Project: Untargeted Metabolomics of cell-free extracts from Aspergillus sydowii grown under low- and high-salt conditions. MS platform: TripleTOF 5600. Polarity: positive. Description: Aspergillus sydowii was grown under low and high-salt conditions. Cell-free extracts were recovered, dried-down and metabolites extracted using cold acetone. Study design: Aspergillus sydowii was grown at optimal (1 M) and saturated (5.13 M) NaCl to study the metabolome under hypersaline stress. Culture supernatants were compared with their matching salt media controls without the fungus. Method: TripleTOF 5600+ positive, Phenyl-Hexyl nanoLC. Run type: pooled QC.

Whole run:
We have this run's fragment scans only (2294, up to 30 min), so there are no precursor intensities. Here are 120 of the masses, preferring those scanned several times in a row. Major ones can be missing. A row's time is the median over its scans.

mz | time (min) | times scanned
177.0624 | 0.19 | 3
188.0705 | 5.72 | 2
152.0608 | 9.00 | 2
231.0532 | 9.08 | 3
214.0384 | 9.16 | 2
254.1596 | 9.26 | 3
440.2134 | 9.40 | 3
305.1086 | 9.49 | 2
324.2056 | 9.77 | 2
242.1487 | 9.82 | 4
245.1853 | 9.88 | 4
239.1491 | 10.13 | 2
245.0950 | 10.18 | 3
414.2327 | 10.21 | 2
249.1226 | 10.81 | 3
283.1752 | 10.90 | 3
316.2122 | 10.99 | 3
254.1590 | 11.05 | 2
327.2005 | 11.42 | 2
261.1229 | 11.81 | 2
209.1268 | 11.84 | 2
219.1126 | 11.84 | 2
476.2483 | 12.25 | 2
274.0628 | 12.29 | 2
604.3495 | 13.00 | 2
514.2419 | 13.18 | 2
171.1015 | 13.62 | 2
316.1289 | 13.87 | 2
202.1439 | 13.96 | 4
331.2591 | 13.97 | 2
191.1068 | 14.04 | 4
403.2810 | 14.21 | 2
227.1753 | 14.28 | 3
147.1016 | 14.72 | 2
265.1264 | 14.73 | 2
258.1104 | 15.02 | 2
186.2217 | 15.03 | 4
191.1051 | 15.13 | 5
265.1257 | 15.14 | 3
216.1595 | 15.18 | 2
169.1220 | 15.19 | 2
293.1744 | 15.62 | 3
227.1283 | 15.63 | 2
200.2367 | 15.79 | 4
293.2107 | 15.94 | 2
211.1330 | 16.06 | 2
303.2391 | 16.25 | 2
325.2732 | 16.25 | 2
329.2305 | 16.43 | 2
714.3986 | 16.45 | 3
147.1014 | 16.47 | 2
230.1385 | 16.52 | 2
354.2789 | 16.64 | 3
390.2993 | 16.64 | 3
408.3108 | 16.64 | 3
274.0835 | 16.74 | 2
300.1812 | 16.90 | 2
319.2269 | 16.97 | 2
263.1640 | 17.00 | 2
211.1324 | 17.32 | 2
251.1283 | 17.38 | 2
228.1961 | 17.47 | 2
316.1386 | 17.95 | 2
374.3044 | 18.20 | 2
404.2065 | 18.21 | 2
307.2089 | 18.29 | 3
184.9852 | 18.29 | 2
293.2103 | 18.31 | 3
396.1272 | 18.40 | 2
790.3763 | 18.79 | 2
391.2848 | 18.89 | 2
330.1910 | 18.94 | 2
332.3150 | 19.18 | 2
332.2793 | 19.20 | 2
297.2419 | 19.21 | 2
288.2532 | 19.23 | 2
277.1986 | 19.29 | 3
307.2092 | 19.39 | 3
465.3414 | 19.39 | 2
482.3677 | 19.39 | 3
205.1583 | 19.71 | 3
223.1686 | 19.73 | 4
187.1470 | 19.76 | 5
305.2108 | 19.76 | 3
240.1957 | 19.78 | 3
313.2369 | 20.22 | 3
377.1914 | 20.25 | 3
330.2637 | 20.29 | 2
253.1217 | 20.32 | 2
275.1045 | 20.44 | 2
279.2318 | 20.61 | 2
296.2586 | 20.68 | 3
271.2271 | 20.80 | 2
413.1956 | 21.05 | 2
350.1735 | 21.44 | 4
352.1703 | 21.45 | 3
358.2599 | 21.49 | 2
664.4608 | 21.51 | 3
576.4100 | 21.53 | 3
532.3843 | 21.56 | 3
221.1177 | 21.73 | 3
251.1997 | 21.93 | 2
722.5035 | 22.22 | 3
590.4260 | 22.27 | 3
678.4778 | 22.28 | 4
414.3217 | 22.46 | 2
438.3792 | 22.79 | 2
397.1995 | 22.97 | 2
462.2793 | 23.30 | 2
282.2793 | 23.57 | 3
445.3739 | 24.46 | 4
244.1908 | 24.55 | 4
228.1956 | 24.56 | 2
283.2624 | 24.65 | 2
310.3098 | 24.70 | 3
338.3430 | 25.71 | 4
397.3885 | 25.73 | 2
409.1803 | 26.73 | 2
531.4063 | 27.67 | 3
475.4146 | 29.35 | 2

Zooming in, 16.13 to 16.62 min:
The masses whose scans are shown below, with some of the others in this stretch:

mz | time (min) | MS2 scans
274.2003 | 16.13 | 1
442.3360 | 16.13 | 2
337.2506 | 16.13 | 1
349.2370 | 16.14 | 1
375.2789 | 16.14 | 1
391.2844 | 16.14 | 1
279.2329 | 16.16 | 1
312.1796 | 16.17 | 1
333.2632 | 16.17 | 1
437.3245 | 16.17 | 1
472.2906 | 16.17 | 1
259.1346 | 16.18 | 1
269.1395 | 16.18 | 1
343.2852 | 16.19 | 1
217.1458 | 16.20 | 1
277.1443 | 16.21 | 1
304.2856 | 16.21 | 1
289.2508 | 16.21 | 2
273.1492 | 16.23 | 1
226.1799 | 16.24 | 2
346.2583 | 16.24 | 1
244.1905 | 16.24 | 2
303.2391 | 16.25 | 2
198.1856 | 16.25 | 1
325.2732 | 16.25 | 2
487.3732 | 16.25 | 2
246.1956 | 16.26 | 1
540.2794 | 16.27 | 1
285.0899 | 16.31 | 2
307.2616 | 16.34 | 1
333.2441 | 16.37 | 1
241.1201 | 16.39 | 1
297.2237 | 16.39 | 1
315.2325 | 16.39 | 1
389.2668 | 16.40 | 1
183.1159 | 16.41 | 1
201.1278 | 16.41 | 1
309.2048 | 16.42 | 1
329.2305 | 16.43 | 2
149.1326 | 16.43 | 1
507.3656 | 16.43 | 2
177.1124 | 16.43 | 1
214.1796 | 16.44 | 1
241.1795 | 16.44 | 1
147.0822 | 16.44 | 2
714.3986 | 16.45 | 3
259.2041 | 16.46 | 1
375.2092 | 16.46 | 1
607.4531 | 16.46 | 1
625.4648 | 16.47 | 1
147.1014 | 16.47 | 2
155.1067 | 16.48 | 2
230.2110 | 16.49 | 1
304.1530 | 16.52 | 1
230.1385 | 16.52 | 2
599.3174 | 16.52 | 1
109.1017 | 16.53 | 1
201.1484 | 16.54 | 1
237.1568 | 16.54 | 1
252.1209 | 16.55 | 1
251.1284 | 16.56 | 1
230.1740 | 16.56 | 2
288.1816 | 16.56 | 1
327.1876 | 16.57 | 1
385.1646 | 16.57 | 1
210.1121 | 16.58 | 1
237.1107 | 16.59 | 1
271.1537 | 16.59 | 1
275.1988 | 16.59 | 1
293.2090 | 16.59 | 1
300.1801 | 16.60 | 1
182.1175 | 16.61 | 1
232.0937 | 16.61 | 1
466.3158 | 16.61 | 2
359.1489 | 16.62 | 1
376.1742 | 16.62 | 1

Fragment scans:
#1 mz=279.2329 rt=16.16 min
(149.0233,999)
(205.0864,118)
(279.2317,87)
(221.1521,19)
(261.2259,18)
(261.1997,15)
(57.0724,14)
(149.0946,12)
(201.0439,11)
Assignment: Ion formula probably C18H31O2+. May be an in-source fragment. Some main peaks are unassigned, so the spectrum may be mixed.

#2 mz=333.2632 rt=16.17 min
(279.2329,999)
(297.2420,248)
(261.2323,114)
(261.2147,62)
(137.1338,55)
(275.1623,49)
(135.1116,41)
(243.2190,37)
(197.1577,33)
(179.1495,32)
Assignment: C18H37O5+; most likely C18H36O5 as [M+H]+. No structure assigned.
Peak formulas, by exact mass: m/z 297.2420 C18H33O3+; m/z 279.2329 C18H31O2+; m/z 137.1338 C10H17+
Ranked candidates for C18H36O5 [M+H]+: 9,10,12-trihydroxyoctadecanoic acid, CCCCCCC(O)CC(O)C(O)CCCCCCCC(=O)O (0.07); 9,10,13-trihydroxystearic acid, CCCCCC(O)CCC(O)C(O)CCCCCCCC(=O)O (0.07); 18,18,18-trihydroxyoctadecanoic acid, O=C(O)CCCCCCCCCCCCCCCCC(O)(O)O (0.06); Isophloionolic acid, O=C(O)CCCCCCCC(O)C(O)CCCCCCCCO (0.06); 10,13,16-trihydroxyoctadecanoic acid, CCC(O)CCC(O)CCC(O)CCCCCCCCC(=O)O (0.04); something else (0.70)

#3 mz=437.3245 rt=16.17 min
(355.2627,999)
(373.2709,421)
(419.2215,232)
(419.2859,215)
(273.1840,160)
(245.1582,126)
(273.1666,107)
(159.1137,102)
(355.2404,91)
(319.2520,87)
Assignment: C26H45O5+; most likely C26H44O5 as [M+H]+. No structure assigned.

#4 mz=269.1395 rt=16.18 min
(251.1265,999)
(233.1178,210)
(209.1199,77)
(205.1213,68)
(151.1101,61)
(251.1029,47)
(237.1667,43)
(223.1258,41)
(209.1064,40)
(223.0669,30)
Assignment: Ion formula probably C14H21O5+. This scan alone may not settle the call.
Peak formulas, by exact mass: m/z 251.1265 C14H19O4+; m/z 233.1178 C14H17O3+; m/z 205.1213 C13H17O2+

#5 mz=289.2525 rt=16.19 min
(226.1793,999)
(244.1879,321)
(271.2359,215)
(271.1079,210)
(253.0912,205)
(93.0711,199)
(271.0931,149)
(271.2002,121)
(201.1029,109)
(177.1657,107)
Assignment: Ion formula probably C20H33O+.

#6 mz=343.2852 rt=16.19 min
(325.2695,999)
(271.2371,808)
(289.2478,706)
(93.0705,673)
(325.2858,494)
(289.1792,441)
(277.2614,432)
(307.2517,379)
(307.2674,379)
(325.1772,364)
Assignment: Ion formula probably C20H39O4+. This scan alone may not settle the call. Some main peaks are unassigned, so the spectrum may be mixed.

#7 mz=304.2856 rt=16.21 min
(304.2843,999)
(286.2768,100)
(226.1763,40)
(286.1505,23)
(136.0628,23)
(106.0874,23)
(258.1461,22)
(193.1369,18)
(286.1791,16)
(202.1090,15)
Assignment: Mass differences fit H2O to 286.2768. Small ions: 106.0874 C4H12NO2+. No formula scored well. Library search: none.

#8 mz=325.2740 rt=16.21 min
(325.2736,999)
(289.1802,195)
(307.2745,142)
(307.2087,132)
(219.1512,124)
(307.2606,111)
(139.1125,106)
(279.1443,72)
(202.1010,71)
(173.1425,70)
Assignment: Ion formula probably C20H37O3+.

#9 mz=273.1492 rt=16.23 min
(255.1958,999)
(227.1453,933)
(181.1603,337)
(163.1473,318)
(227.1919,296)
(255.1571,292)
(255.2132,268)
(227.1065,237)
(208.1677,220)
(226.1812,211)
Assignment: Mass differences fit CH2O2 to 227.1453, C2H6O to 227.1065. No formula scored well. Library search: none.

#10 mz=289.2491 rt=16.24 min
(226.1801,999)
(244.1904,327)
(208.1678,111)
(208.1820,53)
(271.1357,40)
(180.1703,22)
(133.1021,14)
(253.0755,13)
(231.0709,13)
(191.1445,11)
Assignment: C15H33N2O3+; most likely C15H29NO3 as [M+NH4]+. No structure assigned.
Peak formulas, by exact mass: m/z 244.1904 C13H26NO3+; m/z 226.1801 C13H24NO2+
Ranked candidates for C15H29NO3 [M+NH4]+: N-Dodecanoyl-N-methylglycine, CCCCCCCCCCCC(=O)N(C)CC(=O)O (0.14); 7-(octanoylamino)heptanoic acid, CCCCCCCC(=O)NCCCCCCC(=O)O (0.03); 7-(octylamino)-7-oxoheptanoic acid, CCCCCCCCNC(=O)CCCCCC(=O)O (0.03); something else (0.80)

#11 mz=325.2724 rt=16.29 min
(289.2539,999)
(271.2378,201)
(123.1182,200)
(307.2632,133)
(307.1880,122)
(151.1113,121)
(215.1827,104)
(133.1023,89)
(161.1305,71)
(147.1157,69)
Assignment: Ion formula probably C20H37O3+. This scan alone may not settle the call.
Peak formulas, by exact mass: m/z 307.2632 C20H35O2+; m/z 289.2539 C20H33O+; m/z 151.1113 C10H15O+; m/z 133.1023 C10H13+

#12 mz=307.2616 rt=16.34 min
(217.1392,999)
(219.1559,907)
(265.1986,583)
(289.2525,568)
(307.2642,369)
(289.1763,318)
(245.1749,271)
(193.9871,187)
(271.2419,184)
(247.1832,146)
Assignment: Ion formula probably C20H35O2+. This scan alone may not settle the call.

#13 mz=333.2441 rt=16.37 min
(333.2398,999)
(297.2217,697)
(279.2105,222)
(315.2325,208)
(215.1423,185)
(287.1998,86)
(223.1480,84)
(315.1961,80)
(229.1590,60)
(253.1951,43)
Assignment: Mass differences fit H2O to 315.2325. Formula candidates: C21H33O3+ 0.83. Under C21H33O3+: peaks explained: 315.2325 C21H31O2+, 297.2217 C21H29O+, 287.1998 C19H27O2+, 279.2105 C21H27+, 253.1951 C19H25+, 229.1590 C16H21O+, 215.1423 C15H19O+. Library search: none. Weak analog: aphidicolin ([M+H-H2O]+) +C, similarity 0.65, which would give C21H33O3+.

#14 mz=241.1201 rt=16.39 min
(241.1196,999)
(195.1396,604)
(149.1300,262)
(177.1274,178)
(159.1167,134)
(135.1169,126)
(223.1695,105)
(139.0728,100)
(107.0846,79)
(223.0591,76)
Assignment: Ion formula probably C11H17N2O4+. This spectrum alone may not be enough to confirm it.

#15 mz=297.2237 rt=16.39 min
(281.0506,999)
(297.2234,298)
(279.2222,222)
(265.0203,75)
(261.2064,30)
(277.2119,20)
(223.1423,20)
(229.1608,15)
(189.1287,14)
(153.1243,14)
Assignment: Likely siloxane background ion. This scan alone may not settle the call.

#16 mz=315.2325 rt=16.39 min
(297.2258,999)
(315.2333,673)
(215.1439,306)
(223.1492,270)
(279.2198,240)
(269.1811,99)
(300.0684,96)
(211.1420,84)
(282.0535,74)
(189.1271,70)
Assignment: C21H31O2+; most likely C21H30O2 as [M+H]+. No structure assigned.

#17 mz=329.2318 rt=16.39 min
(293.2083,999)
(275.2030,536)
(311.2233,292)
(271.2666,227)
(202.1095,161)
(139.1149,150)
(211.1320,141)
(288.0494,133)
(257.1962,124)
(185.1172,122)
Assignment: C18H33O5+; most likely C18H32O5 as [M+H]+. No structure assigned.

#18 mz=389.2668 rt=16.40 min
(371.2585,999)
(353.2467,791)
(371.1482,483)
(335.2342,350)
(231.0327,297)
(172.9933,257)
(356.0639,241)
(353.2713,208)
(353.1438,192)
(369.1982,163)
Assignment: Mass differences fit H2O to 371.2585, 2 H2O to 353.2467, 3 H2O to 335.2342. No formula scored well. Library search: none.

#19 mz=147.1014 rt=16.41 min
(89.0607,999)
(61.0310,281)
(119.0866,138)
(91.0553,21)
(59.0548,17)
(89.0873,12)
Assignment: C7H15O3+; most likely C7H14O3 as [M+H]+. No structure assigned.
Peak formulas, by exact mass: m/z 89.0607 C4H9O2+
Ranked candidates for C7H14O3 [M+H]+: 2-ethoxy-2,4-dimethyl-1,3-dioxolane, CCOC1(C)OCC(C)O1 (0.07); 2-(ethoxymethyl)-4-methyl-1,3-dioxolane, CCOCC1OCC(C)O1 (0.07); 4-ethoxy-2,2-dimethyl-1,3-dioxolane, CCOC1COC(C)(C)O1 (0.05); something else (0.81)

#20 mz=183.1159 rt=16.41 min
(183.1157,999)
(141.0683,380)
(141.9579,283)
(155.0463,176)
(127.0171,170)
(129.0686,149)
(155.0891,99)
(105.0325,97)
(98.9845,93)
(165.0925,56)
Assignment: Mass differences fit C3H6 to 141.0683. No formula scored well. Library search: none.

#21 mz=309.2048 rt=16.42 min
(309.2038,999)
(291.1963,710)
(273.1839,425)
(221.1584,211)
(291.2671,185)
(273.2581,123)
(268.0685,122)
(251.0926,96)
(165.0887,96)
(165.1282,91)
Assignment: Ion formula probably C18H29O4+.
Peak formulas, by exact mass: m/z 309.2038 C18H29O4+ (precursor); m/z 291.1963 C18H27O3+; m/z 273.1839 C18H25O2+; m/z 165.1282 C11H17O+

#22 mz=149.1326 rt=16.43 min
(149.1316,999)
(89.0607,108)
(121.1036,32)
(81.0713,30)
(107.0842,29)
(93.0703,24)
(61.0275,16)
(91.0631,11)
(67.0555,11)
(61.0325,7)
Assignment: Ion formula probably C11H17+. May be an in-source fragment.

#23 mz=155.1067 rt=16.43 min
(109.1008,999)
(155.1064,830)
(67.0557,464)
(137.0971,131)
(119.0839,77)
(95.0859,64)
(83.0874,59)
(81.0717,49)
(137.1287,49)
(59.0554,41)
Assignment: Composition C9H15O2+; not identified further. This scan alone may not settle the call.
Peak formulas, by exact mass: m/z 155.1064 C9H15O2+ (precursor); m/z 137.0971 C9H13O+; m/z 109.1008 C8H13+; m/z 95.0859 C7H11+

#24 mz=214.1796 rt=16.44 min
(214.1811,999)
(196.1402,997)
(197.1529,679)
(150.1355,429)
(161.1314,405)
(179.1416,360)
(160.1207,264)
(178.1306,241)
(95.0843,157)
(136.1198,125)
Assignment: Ion formula probably C12H24NO2+. This scan alone may not settle the call.

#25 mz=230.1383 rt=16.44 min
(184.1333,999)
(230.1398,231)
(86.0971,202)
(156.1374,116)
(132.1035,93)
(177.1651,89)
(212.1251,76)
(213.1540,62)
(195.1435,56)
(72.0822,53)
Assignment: Mass differences fit CH2O2 to 184.1333, C2H2O3 to 156.1374. Formula candidates: C11H20NO4+ 0.95. If right, neutral C11H19NO4, [M+H]+. Under C11H20NO4+: peaks explained: 184.1333 C10H18NO2+, 156.1374 C9H18NO+, 86.0971 C5H12N+. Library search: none.

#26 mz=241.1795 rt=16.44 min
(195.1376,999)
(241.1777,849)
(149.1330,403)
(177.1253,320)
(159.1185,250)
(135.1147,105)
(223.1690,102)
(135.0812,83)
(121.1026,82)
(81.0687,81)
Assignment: Mass differences fit H2O to 223.1690, C2H6O to 195.1376. Small ions: 149.1330 C11H17+. No formula scored well. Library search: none.

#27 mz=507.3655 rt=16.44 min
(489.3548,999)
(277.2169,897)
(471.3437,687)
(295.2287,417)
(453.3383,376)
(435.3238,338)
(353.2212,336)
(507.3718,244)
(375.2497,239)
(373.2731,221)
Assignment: Ion formula probably C30H51O6+.
Peak formulas, by exact mass: m/z 507.3718 C30H51O6+ (precursor); m/z 489.3548 C30H49O5+; m/z 453.3383 C30H45O3+; m/z 435.3238 C30H43O2+; m/z 373.2731 C24H37O3+; m/z 295.2287 C18H31O3+; m/z 277.2169 C18H29O2+

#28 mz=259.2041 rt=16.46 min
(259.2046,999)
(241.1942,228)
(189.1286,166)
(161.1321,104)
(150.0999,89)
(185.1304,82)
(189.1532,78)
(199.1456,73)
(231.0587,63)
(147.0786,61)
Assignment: Ion formula probably C18H27O+.

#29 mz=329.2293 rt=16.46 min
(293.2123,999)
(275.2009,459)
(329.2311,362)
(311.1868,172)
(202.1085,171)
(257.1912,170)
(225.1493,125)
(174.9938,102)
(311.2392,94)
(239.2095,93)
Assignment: C18H33O5+; most likely C18H32O5 as [M+H]+. No structure assigned. This scan alone may not settle the call.
Peak formulas, by exact mass: m/z 329.2311 C18H33O5+ (precursor); m/z 293.2123 C18H29O3+; m/z 275.2009 C18H27O2+; m/z 257.1912 C18H25O+; m/z 225.1493 C13H21O3+
Ranked candidates: Phloionic acid, O=C(O)CCCCCCCC(O)C(O)CCCCCCCC(=O)O as [M+H-H2O]+ (0.11); CC=CC(O)CCC1C(O)CC(O)C1CCCCCCC(=O)O as [M+H]+ (0.04); something else (0.85)

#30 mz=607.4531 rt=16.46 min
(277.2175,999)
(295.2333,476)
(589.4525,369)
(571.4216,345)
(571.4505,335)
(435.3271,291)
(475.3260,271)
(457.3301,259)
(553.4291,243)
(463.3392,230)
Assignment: No formula scored well. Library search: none.

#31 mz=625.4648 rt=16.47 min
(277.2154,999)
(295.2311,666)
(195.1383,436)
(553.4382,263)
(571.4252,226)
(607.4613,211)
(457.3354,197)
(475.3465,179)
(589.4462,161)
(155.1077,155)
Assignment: Mass differences fit 2 H2O to 589.4462. Small ions: 155.1077 C9H15O2+. No formula scored well. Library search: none.

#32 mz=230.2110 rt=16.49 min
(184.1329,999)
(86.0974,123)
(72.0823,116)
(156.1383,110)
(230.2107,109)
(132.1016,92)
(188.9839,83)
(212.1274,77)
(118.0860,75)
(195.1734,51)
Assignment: C13H28NO2+; most likely C13H27NO2 as [M+H]+. No structure assigned. Some main peaks are unassigned, so the spectrum may be mixed.

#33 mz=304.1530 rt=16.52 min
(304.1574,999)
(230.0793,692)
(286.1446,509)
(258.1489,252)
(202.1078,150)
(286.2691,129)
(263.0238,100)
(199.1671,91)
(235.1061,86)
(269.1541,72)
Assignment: Ion formula probably C17H22NO4+.

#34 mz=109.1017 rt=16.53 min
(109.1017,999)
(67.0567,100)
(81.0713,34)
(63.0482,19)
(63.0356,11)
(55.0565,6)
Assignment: Ion formula probably C8H13+. May be an in-source fragment.

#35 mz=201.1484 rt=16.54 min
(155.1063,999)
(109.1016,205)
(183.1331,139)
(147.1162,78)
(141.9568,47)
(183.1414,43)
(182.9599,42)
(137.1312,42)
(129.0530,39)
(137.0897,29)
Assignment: Mass differences fit C2H6O to 155.1063. Formula candidates: C11H21O3+ 0.86. If right, neutral C11H20O3, [M+H]+. Under C11H21O3+: assigned ions: 155.1063 C9H15O2+, 147.1162 C11H15+, 109.1016 C8H13+. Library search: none.

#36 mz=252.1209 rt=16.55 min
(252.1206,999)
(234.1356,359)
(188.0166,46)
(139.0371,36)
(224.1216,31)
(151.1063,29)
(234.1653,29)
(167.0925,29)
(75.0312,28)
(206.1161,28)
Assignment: Composition C11H19NNaO4+; not identified further. This ion alone may not settle the call.

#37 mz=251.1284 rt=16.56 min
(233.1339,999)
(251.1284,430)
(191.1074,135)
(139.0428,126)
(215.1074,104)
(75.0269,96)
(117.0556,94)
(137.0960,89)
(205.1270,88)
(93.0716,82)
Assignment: C14H19O4+; most likely C14H18O4 as [M+H]+. No structure assigned. Some main peaks are unassigned, so the spectrum may be mixed.

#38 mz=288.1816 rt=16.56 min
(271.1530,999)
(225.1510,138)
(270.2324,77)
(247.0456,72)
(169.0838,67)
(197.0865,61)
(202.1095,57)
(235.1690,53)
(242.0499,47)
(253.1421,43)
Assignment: Ion formula probably C14H26NO5+. This scan alone may not settle the call.
Peak formulas, by exact mass: m/z 271.1530 C14H23O5+; m/z 253.1421 C14H21O4+

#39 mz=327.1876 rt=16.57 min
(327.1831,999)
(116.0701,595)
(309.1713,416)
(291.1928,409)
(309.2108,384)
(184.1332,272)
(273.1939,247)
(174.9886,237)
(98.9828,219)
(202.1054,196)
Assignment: Small ions: 116.0701 C5H10NO2+. No formula scored well. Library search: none.

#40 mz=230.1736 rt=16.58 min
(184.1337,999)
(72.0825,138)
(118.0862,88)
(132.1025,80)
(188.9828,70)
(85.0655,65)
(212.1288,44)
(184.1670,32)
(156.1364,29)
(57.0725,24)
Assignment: C12H24NO3+; most likely C12H23NO3 as [M+H]+. No structure assigned. Likely class: Carboxylic acids and derivatives.
Peak formulas, by exact mass: m/z 184.1337 C10H18NO2+; m/z 132.1025 C6H14NO2+; m/z 118.0862 C5H12NO2+; m/z 85.0655 C5H9O+

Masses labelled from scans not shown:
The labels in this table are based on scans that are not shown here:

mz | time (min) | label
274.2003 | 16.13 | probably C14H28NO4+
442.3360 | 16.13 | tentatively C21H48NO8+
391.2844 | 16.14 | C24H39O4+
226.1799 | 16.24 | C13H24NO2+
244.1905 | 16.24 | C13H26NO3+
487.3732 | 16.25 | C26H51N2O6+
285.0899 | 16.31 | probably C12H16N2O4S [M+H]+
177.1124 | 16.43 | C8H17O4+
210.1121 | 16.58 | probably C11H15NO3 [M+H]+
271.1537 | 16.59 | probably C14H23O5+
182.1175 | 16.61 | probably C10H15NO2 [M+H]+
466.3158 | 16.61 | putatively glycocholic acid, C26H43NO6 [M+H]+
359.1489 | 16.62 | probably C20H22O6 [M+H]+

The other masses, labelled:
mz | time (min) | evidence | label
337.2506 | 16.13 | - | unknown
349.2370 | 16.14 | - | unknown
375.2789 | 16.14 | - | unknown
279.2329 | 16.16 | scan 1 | tentatively C18H31O2+ (the spectrum may be mixed)
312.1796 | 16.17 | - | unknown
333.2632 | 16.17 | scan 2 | probably C18H36O5 [M+H]+
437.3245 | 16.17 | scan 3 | probably C26H44O5 [M+H]+
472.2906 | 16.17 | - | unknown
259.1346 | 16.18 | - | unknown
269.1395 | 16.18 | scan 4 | tentatively C14H21O5+
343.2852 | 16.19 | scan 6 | tentatively C20H39O4+ (the spectrum may be mixed)
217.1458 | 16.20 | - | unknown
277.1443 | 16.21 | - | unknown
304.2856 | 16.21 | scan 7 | unknown
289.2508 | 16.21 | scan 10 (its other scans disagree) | probably C15H29NO3 [M+NH4]+
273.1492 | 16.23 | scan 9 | unknown
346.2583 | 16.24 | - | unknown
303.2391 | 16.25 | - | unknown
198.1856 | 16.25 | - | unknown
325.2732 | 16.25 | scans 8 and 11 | tentatively C20H37O3+
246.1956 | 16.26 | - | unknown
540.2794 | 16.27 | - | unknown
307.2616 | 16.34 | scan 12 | tentatively C20H35O2+
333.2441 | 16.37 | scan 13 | unknown
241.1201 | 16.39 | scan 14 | tentatively C11H17N2O4+
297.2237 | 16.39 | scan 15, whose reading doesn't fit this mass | unknown
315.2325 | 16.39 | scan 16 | probably C21H30O2 [M+H]+
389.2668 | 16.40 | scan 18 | unknown
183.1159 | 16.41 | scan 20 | unknown
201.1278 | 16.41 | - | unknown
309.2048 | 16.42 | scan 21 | tentatively C18H29O4+
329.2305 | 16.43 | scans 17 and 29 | probably C18H32O5 [M+H]+
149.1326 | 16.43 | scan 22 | tentatively C11H17+
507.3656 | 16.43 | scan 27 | tentatively C30H51O6+
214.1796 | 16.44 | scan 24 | tentatively C12H24NO2+
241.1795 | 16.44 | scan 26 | unknown
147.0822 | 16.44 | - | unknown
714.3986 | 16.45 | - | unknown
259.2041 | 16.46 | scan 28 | tentatively C18H27O+
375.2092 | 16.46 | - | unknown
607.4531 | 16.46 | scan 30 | unknown
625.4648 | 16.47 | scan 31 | unknown
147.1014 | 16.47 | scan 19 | probably C7H14O3 [M+H]+
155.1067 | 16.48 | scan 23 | probably C9H15O2+
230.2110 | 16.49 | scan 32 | probably C13H27NO2 [M+H]+ (the spectrum may be mixed)
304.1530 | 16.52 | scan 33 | tentatively C17H22NO4+
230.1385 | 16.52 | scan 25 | unknown
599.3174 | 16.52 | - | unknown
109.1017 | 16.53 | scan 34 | tentatively C8H13+
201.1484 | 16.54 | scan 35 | unknown
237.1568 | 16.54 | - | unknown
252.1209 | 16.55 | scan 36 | probably C11H19NNaO4+
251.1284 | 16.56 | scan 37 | probably C14H18O4 [M+H]+ (the spectrum may be mixed)
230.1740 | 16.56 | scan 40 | probably C12H23NO3 [M+H]+
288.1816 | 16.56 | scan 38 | tentatively C14H26NO5+
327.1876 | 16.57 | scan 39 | unknown
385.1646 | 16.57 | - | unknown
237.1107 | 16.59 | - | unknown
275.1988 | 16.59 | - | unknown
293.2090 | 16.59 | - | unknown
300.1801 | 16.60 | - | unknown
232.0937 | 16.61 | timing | probably [M+Na]+ of the molecule that gives 210.1121 (C11H15NO3)
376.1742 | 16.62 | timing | probably [M+NH4]+ of the molecule that gives 359.1489 (C20H22O6)

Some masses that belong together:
- At 16.58 min, 2 masses probably come from one molecule, C11H15NO3: 210.1121 [M+H]+ and 232.0937 [M+Na]+.
- At 16.62 min, 2 masses probably come from one molecule, C20H22O6: 359.1489 [M+H]+ and 376.1742 [M+NH4]+.